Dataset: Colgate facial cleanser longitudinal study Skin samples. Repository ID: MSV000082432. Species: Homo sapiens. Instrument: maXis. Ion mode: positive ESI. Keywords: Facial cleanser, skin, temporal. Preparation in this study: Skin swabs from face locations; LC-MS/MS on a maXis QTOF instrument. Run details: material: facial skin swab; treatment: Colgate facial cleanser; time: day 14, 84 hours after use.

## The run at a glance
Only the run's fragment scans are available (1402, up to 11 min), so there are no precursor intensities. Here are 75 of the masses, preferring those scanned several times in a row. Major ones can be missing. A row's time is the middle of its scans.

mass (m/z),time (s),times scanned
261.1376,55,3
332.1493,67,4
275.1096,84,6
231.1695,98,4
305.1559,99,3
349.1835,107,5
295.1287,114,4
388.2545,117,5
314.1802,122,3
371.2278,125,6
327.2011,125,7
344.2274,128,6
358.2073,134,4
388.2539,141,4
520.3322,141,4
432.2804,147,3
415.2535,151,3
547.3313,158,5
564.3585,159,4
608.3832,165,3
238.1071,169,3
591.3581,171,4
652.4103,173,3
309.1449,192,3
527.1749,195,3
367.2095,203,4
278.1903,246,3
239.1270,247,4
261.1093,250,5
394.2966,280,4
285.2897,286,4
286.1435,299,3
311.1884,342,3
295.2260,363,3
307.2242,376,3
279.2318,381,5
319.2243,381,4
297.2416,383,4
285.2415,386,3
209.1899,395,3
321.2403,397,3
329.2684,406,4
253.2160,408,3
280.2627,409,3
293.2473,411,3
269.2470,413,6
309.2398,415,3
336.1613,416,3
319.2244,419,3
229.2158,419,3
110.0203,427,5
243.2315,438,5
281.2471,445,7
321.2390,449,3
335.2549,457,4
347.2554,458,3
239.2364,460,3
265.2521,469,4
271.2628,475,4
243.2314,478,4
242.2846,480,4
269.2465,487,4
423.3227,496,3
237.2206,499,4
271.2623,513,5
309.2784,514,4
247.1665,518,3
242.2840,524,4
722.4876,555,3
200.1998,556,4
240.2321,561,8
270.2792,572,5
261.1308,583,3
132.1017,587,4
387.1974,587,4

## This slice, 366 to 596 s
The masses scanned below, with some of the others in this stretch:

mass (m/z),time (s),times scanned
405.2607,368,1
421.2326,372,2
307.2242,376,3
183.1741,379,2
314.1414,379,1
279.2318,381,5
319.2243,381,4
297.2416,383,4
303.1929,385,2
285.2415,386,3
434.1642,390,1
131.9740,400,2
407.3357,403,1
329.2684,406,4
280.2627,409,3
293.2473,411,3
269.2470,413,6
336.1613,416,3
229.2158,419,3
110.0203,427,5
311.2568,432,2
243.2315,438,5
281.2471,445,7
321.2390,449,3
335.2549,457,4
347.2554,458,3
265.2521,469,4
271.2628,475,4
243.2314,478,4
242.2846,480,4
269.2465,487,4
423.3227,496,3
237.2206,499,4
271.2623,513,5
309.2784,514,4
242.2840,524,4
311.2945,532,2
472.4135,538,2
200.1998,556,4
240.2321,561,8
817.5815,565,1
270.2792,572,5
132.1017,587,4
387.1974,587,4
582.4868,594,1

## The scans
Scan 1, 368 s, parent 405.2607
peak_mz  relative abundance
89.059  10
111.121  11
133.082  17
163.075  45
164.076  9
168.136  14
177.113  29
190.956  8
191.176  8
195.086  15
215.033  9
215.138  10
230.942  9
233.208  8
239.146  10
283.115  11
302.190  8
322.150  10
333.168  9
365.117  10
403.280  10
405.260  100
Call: By mass alone: 89.059 C4H9O2+.

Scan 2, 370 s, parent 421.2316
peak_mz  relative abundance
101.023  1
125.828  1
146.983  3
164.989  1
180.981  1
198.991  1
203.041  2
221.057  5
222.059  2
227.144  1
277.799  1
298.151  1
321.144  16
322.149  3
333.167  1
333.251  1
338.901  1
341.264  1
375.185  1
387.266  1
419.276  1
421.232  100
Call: [M+Na]+ of C18H39O7P. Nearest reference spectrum Tri(butoxyethyl)phosphate, CCCCOCCOP(=O)(OCCOCCCC)OCCOCCCC; the fit is partial, so an isomer is as likely. Belongs to Organic acids and derivatives / Organic phosphoric acids and derivatives.
Peaks: 421.232 precursor; 321.144 C12H27NaO6P+; 146.983 C2H5NaO4P+

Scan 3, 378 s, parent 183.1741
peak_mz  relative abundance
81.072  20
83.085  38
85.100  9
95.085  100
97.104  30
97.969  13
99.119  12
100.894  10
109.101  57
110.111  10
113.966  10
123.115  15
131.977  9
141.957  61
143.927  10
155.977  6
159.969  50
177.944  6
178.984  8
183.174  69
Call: The ion is C12H23O+. Confidence 0.96.
Peaks: 183.174 precursor; 123.115 C9H15+ (C3H8O lost); 109.101 C8H13+ (C4H10O lost); 95.085 C7H11+ (C5H12O lost); 85.100 C6H13+ (C6H10O lost); 83.085 C6H11+
Ranked candidates: Dodecanoic acid, CCCCCCCCCCCC(=O)O as [M+H-H2O]+ (28%); Geosmin, CC1CCCC2(C)CCCCC12O as [M+H]+ (6%); something else (66%)

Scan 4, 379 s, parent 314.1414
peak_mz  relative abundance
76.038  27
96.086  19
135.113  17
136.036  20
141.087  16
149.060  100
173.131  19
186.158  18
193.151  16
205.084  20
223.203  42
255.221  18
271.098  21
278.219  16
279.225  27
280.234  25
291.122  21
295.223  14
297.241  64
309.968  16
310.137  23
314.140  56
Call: By mass alone: 76.038 C2H6NO2+.

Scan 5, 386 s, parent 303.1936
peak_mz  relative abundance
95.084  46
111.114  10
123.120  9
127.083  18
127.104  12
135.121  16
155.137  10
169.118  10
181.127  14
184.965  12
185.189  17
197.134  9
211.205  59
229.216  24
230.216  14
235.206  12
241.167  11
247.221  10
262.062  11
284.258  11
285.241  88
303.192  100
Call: Best ion formula, uncertain: C17H28NaO3+. This ion alone may not settle the call.

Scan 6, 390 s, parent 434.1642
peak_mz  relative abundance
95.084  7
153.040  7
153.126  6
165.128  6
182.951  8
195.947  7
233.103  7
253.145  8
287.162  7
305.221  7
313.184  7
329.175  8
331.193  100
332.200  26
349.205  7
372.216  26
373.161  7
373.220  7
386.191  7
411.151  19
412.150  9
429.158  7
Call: By mass alone: 165.128 C11H17O+.

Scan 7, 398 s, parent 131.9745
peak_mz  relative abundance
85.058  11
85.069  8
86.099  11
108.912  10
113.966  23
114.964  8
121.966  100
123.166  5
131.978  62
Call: Likely inorganic or metal-containing ion. Confidence 0.80.

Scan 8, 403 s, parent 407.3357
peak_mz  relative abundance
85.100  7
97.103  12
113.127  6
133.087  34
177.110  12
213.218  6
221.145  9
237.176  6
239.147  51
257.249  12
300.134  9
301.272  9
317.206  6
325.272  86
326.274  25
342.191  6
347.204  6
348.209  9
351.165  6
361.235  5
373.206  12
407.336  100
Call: Likely formula C22H46O6 ([M+H]+, ion C22H47O6+). Confidence 0.94. Class: Organooxygen compounds.
Peaks: 407.336 precursor; 325.272 C20H37O3+; 301.272 C18H37O3+; 257.249 C16H33O2+; 239.147 C10H23O6+; 85.100 C6H13+

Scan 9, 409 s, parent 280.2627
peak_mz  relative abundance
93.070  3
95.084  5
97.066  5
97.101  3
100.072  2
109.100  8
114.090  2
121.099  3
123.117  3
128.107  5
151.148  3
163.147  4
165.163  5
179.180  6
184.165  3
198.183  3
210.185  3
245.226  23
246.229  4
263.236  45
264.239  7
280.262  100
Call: The ion is C18H34NO+. Confidence 1.00.
Peaks: 280.262 precursor; 263.236 C18H31O+ (NH3 lost); 245.226 C18H29+ (H2O + NH3 lost); 210.185 C13H24NO+ (C5H10 lost); 198.183 C12H24NO+ (C6H10 lost); 179.180 C13H23+; 165.163 C12H21+; 163.147 C12H19+; 151.148 C11H19+; 128.107 C7H14NO+; 123.117 C9H15+; 114.090 C6H12NO+; 109.100 C8H13+; 97.101 C7H13+; 97.066 C6H9O+; 95.084 C7H11+; 93.070 C7H9+

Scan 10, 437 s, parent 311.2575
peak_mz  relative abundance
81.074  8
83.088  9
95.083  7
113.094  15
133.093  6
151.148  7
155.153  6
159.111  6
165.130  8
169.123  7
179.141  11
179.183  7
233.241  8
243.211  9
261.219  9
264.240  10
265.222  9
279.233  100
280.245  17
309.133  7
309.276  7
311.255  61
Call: The ion is C19H35O3+. Confidence 0.98.
Peaks: 311.255 precursor; 279.233 C18H31O2+ (CH4O lost); 261.219 C18H29O+; 243.211 C18H27+; 169.123 C10H17O2+; 151.148 C11H19+
Ranked candidates for C19H34O3 [M+H]+: 3-oxo-2-pentylcyclopentane-1-octanoic acid methyl ester, CCCCCC1C(=O)CCC1CCCCCCCC(=O)OC (6%); something else (94%)

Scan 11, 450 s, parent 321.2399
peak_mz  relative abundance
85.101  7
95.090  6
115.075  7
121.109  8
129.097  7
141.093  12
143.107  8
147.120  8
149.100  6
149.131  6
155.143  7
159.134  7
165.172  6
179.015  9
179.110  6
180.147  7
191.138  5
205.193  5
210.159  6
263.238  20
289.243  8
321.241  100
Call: Best ion formula, uncertain: C20H33O3+. The call may need more than this one scan.

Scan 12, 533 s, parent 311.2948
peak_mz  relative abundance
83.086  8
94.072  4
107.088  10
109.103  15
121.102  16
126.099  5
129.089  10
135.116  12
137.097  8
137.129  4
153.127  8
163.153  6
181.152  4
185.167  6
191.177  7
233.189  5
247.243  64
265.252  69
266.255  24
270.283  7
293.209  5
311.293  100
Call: Likely formula C20H38O2 ([M+H]+, ion C20H39O2+). Confidence 0.95.
Peaks: 311.293 precursor; 265.252 C18H33O+ (C2H6O lost); 247.243 C18H31+; 153.127 C10H17O+; 137.097 C9H13O+; 135.116 C10H15+; 121.102 C9H13+; 83.086 C6H11+

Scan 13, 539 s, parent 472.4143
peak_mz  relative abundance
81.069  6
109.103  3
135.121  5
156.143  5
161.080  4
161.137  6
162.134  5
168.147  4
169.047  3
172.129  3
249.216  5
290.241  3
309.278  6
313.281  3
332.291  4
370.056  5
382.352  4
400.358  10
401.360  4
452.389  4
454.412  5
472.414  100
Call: Best ion formula, uncertain: C31H54NO2+.

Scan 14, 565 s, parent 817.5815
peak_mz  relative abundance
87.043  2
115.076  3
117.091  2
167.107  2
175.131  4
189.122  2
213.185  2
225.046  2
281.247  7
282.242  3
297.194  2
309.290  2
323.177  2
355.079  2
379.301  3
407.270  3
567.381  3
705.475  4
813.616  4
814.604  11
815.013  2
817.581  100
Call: Best ion formula, uncertain: C48H81O10+. The call may need more than this one scan.

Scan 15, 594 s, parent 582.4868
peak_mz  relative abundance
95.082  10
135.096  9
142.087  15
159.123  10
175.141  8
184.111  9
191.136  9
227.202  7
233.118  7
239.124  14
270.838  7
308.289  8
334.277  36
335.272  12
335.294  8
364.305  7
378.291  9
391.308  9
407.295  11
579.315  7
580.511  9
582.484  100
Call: By mass alone: 159.123 C6H15N4O+, 142.087 C7H12NO2+.

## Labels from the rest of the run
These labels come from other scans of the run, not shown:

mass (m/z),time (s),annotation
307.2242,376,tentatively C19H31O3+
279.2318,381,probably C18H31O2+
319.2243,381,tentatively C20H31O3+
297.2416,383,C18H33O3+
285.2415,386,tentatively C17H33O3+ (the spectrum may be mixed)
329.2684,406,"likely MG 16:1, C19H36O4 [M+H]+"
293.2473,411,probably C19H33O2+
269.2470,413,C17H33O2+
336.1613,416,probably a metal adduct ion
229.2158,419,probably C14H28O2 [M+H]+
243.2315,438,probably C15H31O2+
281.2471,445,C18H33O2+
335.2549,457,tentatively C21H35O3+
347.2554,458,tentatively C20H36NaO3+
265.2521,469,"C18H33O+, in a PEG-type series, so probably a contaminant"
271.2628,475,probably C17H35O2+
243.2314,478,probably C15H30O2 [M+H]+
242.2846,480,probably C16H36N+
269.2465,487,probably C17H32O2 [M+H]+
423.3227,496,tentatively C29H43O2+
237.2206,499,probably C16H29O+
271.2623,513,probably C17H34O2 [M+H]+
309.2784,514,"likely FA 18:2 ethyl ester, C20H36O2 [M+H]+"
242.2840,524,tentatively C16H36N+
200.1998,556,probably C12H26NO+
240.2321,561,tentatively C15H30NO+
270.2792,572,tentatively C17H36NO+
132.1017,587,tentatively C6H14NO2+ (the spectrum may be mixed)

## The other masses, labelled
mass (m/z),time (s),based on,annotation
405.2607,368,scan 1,unassigned
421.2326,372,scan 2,"tentatively Tri(butoxyethyl)phosphate or an isomer, C18H39O7P [M+Na]+, usually a lab contaminant"
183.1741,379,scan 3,C12H23O+
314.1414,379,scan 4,unassigned
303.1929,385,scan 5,tentatively C17H28NaO3+
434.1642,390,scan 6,unassigned
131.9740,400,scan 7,probably an inorganic or metal-containing ion
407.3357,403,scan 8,probably C22H46O6 [M+H]+
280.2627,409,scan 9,C18H34NO+
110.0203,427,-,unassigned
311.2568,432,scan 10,C19H35O3+
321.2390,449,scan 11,tentatively C20H33O3+
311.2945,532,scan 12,probably C20H38O2 [M+H]+
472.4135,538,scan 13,tentatively C31H54NO2+
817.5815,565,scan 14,tentatively C48H81O10+
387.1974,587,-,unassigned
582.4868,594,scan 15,unassigned